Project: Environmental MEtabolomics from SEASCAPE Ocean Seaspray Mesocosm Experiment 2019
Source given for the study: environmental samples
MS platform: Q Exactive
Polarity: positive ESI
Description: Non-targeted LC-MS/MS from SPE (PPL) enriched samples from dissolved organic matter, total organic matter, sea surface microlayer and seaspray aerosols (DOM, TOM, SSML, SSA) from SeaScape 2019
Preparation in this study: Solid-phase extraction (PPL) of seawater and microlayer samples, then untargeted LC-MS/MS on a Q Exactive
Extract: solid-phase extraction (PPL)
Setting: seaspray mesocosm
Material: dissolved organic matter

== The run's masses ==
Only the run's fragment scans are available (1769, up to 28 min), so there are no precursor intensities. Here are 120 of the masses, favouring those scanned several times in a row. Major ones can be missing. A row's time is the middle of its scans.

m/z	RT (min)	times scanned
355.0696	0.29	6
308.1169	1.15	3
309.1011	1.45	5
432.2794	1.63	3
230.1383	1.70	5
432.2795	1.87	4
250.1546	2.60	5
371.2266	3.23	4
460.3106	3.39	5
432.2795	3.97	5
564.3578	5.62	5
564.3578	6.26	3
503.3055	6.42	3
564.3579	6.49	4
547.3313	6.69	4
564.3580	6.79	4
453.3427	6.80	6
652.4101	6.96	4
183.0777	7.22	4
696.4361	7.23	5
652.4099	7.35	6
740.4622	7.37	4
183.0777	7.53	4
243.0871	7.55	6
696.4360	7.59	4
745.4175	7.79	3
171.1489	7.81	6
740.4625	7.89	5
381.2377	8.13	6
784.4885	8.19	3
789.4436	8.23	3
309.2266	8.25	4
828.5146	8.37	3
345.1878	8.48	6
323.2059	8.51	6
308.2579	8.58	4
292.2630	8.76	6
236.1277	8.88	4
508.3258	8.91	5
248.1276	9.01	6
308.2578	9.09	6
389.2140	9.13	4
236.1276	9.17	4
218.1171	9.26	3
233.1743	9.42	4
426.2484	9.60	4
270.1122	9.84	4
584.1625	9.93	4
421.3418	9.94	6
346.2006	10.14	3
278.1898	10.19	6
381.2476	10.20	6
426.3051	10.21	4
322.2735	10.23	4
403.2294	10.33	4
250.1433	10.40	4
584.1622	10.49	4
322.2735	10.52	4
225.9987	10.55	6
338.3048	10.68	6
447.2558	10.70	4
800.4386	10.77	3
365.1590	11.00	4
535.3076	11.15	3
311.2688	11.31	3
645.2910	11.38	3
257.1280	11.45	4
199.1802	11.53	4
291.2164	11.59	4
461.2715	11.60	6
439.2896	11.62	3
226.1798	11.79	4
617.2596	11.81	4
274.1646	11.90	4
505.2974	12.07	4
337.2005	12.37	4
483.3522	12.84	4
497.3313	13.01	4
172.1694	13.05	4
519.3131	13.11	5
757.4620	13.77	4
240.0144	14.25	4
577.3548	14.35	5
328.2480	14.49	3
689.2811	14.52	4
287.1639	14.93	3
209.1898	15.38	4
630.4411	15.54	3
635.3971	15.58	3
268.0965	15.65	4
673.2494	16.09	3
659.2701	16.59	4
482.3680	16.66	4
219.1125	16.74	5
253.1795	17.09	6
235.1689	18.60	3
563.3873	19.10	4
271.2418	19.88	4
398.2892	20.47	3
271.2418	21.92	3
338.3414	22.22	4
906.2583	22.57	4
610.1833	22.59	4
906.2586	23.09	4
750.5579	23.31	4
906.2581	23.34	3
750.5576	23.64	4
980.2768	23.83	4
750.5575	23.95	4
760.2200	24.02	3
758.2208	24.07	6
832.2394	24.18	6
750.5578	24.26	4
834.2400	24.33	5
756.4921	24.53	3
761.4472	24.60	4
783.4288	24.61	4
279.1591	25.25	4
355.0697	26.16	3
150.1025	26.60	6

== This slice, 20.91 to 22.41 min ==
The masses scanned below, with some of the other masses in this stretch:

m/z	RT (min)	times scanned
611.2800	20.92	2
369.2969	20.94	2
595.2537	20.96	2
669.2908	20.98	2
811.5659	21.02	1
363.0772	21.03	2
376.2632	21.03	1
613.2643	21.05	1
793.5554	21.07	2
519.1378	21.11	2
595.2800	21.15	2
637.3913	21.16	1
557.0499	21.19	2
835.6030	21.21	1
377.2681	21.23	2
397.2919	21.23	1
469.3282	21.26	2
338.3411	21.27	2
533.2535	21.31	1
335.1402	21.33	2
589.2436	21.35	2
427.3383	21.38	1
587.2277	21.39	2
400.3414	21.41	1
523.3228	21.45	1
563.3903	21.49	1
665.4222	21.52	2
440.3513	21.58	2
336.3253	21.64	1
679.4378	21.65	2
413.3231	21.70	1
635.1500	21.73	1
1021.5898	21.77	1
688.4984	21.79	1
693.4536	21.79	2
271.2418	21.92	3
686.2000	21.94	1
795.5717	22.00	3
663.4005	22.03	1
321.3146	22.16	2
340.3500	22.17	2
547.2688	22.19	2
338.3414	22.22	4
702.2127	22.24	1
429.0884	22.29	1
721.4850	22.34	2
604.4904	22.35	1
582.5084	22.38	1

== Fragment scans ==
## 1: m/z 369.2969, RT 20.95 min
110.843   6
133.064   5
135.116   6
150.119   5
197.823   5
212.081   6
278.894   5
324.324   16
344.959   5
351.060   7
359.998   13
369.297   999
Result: Composition C20H42NaO4+; not identified further. This ion alone may not settle the call.

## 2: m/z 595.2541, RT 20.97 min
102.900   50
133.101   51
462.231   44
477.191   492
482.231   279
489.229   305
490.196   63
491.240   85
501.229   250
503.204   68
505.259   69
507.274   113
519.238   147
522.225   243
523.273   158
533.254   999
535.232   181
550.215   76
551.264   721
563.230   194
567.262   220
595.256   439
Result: Ion formula probably C34H35N4O6+. This ion alone may not settle the call.
Peaks: 595.256 C34H35N4O6+ precursor; 551.264 C33H35N4O4+ loss of CO2; 535.232 C32H31N4O4+ loss of C2H4O2; 533.254 C33H33N4O3+ loss of CH2O3; 519.238 C32H31N4O3+ loss of C2H4O3; 507.274 C32H35N4O2+ loss of C2O4; 505.259 C32H33N4O2+ loss of C2H2O4; 490.196 C27H28N3O6+; 489.229 C33H31NO3+•; 482.231 C31H32NO4+; 477.191 C29H25N4O3+; 133.101 C10H13+

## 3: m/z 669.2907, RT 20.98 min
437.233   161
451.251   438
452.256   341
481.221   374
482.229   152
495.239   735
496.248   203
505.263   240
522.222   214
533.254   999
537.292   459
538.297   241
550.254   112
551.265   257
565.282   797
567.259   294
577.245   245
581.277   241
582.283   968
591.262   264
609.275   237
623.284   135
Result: Ion formula probably C37H41N4O8+.
Peaks: 623.284 C36H39N4O6+ loss of CH2O2; 582.283 C36H40NO6+ loss of CHN3O2; 581.277 C36H39NO6+•; 577.245 C36H35NO6+•; 567.259 C33H35N4O5+; 565.282 C36H39NO5+•; 550.254 C30H36N3O7+; 533.254 C33H33N4O3+; 522.222 C28H32N3O7+; 496.248 C32H34NO4+; 495.239 C30H31N4O3+; 452.256 C31H34NO2+; 437.233 C28H29N4O+

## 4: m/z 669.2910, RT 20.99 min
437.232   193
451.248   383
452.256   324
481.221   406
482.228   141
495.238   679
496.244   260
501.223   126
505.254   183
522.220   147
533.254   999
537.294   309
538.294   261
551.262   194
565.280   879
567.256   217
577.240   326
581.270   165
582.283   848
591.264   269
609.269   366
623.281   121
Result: Ion formula probably C37H41N4O8+.
Peaks: 609.269 C35H37N4O6+ loss of C2H4O2; 582.283 C36H40NO6+ loss of CHN3O2; 577.240 C31H35N3O8+•; 567.256 C30H37N3O8+•; 565.280 C34H37N4O4+; 538.294 C35H40NO4+; 533.254 C33H33N4O3+; 501.223 C26H33N2O8+

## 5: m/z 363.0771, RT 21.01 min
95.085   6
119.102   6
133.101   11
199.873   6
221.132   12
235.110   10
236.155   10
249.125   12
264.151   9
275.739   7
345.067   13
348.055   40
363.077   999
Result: Losses from the precursor: H2O to 345.067. Low-mass fragments fit 133.101 C10H13+, 95.085 C7H11+.

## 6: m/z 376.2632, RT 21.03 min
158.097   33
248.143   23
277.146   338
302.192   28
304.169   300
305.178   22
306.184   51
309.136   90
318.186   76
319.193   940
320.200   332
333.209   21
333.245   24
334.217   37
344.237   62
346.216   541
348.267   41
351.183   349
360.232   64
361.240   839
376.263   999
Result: Composition C26H34NO+; not identified further.
Peaks: 376.263 C26H34NO+ precursor; 361.240 C25H31NO+•; 360.232 C25H30NO+ loss of CH4; 348.267 C25H34N+ loss of CO; 346.216 C24H28NO+ loss of C2H6; 344.237 C25H30N+ loss of CH4O; 320.200 C22H26NO+ loss of C4H8; 319.193 C22H25NO+•; 306.184 C21H24NO+ loss of C5H10; 304.169 C21H22NO+ loss of C5H12; 277.146 C19H19NO+•

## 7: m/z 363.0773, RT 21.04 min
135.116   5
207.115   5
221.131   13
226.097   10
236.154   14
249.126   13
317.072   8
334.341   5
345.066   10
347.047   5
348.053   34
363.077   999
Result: Losses from the precursor: H2O to 345.066, CH2O2 to 317.072. Low-mass fragments fit 135.116 C10H15+.

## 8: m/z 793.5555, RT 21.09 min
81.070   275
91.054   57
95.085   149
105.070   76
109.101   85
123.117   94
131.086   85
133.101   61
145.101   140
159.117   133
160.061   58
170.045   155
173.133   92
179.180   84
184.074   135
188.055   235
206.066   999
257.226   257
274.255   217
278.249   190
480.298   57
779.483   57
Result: Low-mass fragments fit 160.061 C7H6N5+, 145.101 C11H13+, 133.101 C10H13+, 109.101 C8H13+, 105.070 C8H9+, 95.085 C7H11+, 91.054 C7H7+, 81.070 C6H9+.

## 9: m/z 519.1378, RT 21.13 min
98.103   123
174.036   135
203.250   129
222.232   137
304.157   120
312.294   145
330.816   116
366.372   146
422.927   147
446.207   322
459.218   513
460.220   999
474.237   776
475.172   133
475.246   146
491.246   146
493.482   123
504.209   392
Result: Reads as siloxane background ion. A better scan would help confirm this.

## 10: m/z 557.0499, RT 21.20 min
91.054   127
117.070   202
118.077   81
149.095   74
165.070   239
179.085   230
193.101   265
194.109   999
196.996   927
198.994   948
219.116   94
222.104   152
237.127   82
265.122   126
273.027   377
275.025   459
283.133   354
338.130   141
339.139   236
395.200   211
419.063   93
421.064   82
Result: Low-mass fragments fit 165.070 C13H9+, 149.095 C10H13O+, 117.070 C9H9+, 91.054 C7H7+.

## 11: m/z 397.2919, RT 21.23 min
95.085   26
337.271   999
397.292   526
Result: Losses from the precursor: C2H4O2 to 337.271. Ranked ion formulas (unconfirmed): C21H42NaO5+ 0.22.

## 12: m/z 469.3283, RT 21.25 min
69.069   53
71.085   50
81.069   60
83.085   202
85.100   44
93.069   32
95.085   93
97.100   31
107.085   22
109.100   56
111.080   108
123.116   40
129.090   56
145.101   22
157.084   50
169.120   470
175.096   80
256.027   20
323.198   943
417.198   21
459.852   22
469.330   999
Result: Ion formula probably C28H46NaO4+. This ion alone may not settle the call.
Peaks: 469.330 C28H46NaO4+ precursor; 323.198 C20H28NaO2+; 175.096 C8H15O4+; 169.120 C8H18NaO2+; 123.116 C9H15+; 111.080 C7H11O+; 109.100 C8H13+; 95.085 C7H11+; 85.100 C6H13+; 83.085 C6H11+; 81.069 C6H9+; 71.085 C5H11+; 69.069 C5H9+

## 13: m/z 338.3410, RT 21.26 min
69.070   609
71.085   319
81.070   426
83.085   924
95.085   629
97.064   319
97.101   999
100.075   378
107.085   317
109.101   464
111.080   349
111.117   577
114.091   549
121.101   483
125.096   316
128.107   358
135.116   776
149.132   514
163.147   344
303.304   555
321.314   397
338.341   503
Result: C22H43NO, seen as [M+H]+: FA 22:1 amide. Class: fatty acid amide.
Peaks: 338.341 C22H44NO+ precursor; 321.314 C22H41O+ loss of NH3; 303.304 C22H39+ loss of H2O + NH3; 163.147 C12H19+; 149.132 C11H17+; 135.116 C10H15+; 128.107 C7H14NO+; 125.096 C8H13O+; 121.101 C9H13+; 114.091 C6H12NO+; 111.117 C8H15+; 111.080 C7H11O+; 109.101 C8H13+; 107.085 C8H11+; 100.075 C5H10NO+; 97.101 C7H13+; 97.064 C6H9O+; 95.085 C7H11+; 83.085 C6H11+; 81.070 C6H9+; 71.085 C5H11+; 69.070 C5H9+

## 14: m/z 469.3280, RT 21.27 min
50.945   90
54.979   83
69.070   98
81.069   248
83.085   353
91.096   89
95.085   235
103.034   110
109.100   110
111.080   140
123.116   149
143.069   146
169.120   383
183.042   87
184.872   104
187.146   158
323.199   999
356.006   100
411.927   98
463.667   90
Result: Low-mass fragments fit 109.100 C8H13+, 95.085 C7H11+, 83.085 C6H11+, 81.069 C6H9+, 69.070 C5H9+.

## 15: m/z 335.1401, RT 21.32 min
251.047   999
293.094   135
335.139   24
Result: C18H24O4P+; most likely C18H23O4P as [M+H]+. No structure assigned. Likely class: Organic phosphoric acids and derivatives.
Candidates for C18H23O4P [M+H]+, with the chance of each: bis(2-propan-2-ylphenyl) hydrogen phosphate, CC(C)c1ccccc1OP(=O)(O)Oc1ccccc1C(C)C, p=0.06; bis(4-propan-2-ylphenyl) hydrogen phosphate, CC(C)c1ccc(OP(=O)(O)Oc2ccc(C(C)C)cc2)cc1, p=0.06; bis(3-propan-2-ylphenyl) hydrogen phosphate, CC(C)c1cccc(OP(=O)(O)Oc2cccc(C(C)C)c2)c1, p=0.06; other, p=0.82
Peaks: 335.139 C18H24O4P+ precursor; 293.094 C15H18O4P+ loss of C3H6; 251.047 C12H12O4P+ loss of C6H12

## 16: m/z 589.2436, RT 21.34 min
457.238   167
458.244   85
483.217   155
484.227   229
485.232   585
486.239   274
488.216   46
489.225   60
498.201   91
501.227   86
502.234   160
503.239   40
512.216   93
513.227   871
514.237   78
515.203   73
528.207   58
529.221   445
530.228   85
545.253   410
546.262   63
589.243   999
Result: Losses from the precursor: CO2 to 545.253, C2H4O2 to 529.221. Ranked ion formulas (unconfirmed): C35H33N4O5+ 0.24.

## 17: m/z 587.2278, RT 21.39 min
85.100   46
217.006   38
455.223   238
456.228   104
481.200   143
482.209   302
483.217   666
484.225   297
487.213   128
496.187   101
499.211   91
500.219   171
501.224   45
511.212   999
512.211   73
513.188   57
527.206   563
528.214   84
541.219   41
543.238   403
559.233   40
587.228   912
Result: Ion formula probably C35H31N4O5+. A better scan would help confirm this.
Candidates for C35H30N4O5 [M+H]+, with the chance of each: C=CC1=C(C)c2cc3[nH]c(c(C=CC(=O)O)c3C)c3c4nc(cc5[nH]c(cc1n2)c(C)c5C=C)C(C)=C4C(=O)C3C(=O)OC, p=0.27; other, p=0.73
Peaks: 587.228 C35H31N4O5+ precursor; 559.233 C34H31N4O4+ loss of CO; 543.238 C34H31N4O3+ loss of CO2; 527.206 C33H27N4O3+ loss of C2H4O2; 511.212 C33H27N4O2+ loss of C2H4O3; 499.211 C32H27N4O2+ loss of C3H4O3; 496.187 C32H24N4O2+•; 487.213 C33H29NO3+•; 484.225 C34H30NO2+; 483.217 C32H27N4O+; 85.100 C6H13+

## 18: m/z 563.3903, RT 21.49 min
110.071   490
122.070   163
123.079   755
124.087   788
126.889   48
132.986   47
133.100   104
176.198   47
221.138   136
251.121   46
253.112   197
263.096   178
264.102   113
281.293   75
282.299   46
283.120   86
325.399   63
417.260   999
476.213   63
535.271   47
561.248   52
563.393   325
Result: Low-mass fragments fit 124.087 C6H10N3+, 110.071 C5H8N3+. Often a marker: 110.071 (histidine immonium); isomers are possible.

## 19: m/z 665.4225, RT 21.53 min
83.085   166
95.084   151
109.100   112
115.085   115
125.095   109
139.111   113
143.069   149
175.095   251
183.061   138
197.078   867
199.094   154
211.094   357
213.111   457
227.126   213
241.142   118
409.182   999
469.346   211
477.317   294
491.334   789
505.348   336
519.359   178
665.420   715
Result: Ion formula probably C35H62NaO10+.
Peaks: 665.420 C35H62NaO10+ precursor; 505.348 C28H50NaO6+; 477.317 C26H46NaO6+; 409.182 C19H30NaO8+; 241.142 C13H21O4+; 227.126 C10H20NaO4+; 213.111 C11H17O4+; 211.094 C9H16NaO4+; 199.094 C8H16NaO4+; 197.078 C8H14NaO4+; 175.095 C8H15O4+; 143.069 C7H11O3+; 139.111 C9H15O+; 125.095 C8H13O+; 109.100 C8H13+; 95.084 C7H11+; 83.085 C6H11+

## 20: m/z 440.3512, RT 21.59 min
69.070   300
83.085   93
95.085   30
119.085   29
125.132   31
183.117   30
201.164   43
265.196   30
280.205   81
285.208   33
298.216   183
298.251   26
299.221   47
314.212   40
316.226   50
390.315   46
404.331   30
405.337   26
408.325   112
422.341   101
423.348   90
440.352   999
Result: Composition C29H46NO2+; not identified further.
Peaks: 440.352 C29H46NO2+ precursor; 423.348 C29H45NO+•; 422.341 C29H44NO+ loss of H2O; 408.325 C28H42NO+ loss of CH4O; 404.331 C29H42N+ loss of 2 H2O; 390.315 C28H40N+; 316.226 C20H30NO2+; 298.216 C20H28NO+; 285.208 C19H27NO+•; 280.205 C20H26N+; 201.164 C15H21+; 183.117 C14H15+; 125.132 C9H17+; 119.085 C9H11+; 95.085 C7H11+; 83.085 C6H11+; 69.070 C5H9+

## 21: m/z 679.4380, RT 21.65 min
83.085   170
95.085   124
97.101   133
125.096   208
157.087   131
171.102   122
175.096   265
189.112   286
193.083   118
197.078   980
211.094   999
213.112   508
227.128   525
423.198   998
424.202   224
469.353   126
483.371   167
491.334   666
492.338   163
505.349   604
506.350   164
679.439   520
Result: Ion formula probably C36H64NaO10+.
Peaks: 679.439 C36H64NaO10+ precursor; 505.349 C28H50NaO6+; 423.198 C20H32NaO8+; 227.128 C12H19O4+; 213.112 C11H17O4+; 211.094 C9H16NaO4+; 197.078 C8H14NaO4+; 193.083 C9H14NaO3+; 189.112 C9H17O4+; 175.096 C8H15O4+; 171.102 C9H15O3+; 125.096 C8H13O+; 97.101 C7H13+; 95.085 C7H11+; 83.085 C6H11+

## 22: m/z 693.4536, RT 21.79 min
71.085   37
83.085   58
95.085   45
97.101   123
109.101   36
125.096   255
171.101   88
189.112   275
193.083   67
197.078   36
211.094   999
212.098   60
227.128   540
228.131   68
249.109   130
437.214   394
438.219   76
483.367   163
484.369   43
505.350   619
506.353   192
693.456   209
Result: Ion formula probably C37H66NaO10+.
Peaks: 693.456 C37H66NaO10+ precursor; 483.367 C28H51O6+; 437.214 C21H34NaO8+; 249.109 C12H18NaO4+; 227.128 C12H19O4+; 211.094 C9H16NaO4+; 193.083 C9H14NaO3+; 189.112 C9H17O4+; 171.101 C9H15O3+; 125.096 C8H13O+; 97.101 C7H13+; 95.085 C7H11+; 83.085 C6H11+

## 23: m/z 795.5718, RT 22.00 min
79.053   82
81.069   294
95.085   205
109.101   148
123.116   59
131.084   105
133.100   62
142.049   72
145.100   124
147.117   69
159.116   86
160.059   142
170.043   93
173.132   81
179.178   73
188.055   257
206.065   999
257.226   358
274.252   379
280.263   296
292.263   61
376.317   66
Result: Low-mass fragments fit 173.132 C13H17+, 147.117 C11H15+, 109.101 C8H13+, 95.085 C7H11+, 81.069 C6H9+.

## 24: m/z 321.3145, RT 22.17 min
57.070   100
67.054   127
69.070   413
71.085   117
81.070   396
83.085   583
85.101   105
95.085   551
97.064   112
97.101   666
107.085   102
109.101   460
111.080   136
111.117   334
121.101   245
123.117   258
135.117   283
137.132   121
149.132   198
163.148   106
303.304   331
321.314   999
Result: Composition C22H41O+; not identified further. Likely class: Fatty Acyls.
Peaks: 321.314 C22H41O+ precursor; 303.304 C22H39+ loss of H2O; 163.148 C12H19+; 149.132 C11H17+; 137.132 C10H17+; 135.117 C10H15+; 123.117 C9H15+; 121.101 C9H13+; 111.117 C8H15+; 111.080 C7H11O+; 109.101 C8H13+; 107.085 C8H11+; 97.101 C7H13+; 97.064 C6H9O+; 95.085 C7H11+; 85.101 C6H13+; 83.085 C6H11+; 81.070 C6H9+; 71.085 C5H11+; 69.070 C5H9+; 67.054 C5H7+; 57.070 C4H9+

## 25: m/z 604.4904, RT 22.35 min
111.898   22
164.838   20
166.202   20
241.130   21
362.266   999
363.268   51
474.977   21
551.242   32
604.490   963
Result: C35H67NNaO5+; most likely C35H67NO5 as [M+Na]+. No structure assigned. Likely class: Carboxylic acids and derivatives. This ion alone may not settle the call.
Peaks: 604.490 C35H67NNaO5+ precursor; 362.266 C20H37NNaO3+

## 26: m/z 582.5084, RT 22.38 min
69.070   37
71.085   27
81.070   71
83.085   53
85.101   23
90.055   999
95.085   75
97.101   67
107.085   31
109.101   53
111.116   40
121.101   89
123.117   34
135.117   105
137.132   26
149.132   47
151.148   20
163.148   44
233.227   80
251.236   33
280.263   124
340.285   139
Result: Elutes with scan 25, and the two masses fit one molecule, C35H67NO5, as [M+Na]+ there and [M+H]+ here. The ion is then C35H68NO5+.
Candidates for C35H67NO5 [M+H]+, with the chance of each: COC(=O)CNC(=O)CC(CCCCCCCCCCCC(C)C)OC(=O)CCCCCCCCCCCC(C)C (in silico), p=0.20; other, p=0.80
Peaks: 280.263 C18H34NO+; 233.227 C17H29+; 163.148 C12H19+; 149.132 C11H17+; 135.117 C10H15+; 121.101 C9H13+; 111.116 C8H15+; 109.101 C8H13+; 97.101 C7H13+; 95.085 C7H11+; 90.055 C3H8NO2+; 83.085 C6H11+; 81.070 C6H9+

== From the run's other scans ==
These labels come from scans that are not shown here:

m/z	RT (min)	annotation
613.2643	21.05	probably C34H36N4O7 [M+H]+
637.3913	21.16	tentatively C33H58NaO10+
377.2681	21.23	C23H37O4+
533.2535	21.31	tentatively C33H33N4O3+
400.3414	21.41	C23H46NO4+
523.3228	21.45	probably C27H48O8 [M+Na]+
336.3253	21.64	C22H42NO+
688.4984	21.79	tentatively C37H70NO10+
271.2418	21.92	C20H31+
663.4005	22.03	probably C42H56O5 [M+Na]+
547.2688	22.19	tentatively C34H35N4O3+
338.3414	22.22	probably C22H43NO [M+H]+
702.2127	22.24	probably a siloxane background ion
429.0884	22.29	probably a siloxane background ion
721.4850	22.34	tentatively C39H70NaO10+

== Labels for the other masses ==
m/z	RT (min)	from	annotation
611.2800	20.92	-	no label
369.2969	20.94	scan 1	probably C20H42NaO4+
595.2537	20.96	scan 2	tentatively C34H35N4O6+
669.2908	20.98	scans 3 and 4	tentatively C37H41N4O8+
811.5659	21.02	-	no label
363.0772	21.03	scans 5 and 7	no label
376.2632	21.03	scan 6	C26H34NO+
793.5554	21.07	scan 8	no label
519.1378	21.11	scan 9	probably a siloxane background ion
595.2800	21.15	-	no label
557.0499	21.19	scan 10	no label
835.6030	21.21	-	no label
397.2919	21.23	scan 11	no label
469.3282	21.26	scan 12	tentatively C28H46NaO4+
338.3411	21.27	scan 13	putatively FA 22:1 amide, C22H43NO [M+H]+, usually a lab contaminant
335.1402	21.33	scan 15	probably C18H23O4P [M+H]+
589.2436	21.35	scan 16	no label
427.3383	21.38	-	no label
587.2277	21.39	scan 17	tentatively C35H31N4O5+
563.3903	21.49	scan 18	no label
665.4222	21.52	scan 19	tentatively C35H62NaO10+
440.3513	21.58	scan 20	C29H46NO2+
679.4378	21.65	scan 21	tentatively C36H64NaO10+
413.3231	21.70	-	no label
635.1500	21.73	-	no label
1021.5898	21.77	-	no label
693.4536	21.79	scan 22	tentatively C37H66NaO10+
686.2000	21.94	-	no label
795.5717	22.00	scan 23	no label
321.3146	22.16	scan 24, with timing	probably [M+H-NH3]+ of the molecule that gives 338.3414 (C22H43NO)
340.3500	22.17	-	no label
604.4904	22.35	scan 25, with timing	probably [M+Na]+ of the molecule that gives 582.5084 (C35H67NO5)
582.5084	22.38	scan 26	probably C35H67NO5 [M+H]+

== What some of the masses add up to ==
- At 22.22 min, 2 masses probably come from one molecule, C22H43NO: 338.3414 [M+H]+ and 321.3146 [M+H-NH3]+.
- At 22.38 min, 2 masses probably come from one molecule, C35H67NO5: 582.5084 [M+H]+ and 604.4904 [M+Na]+.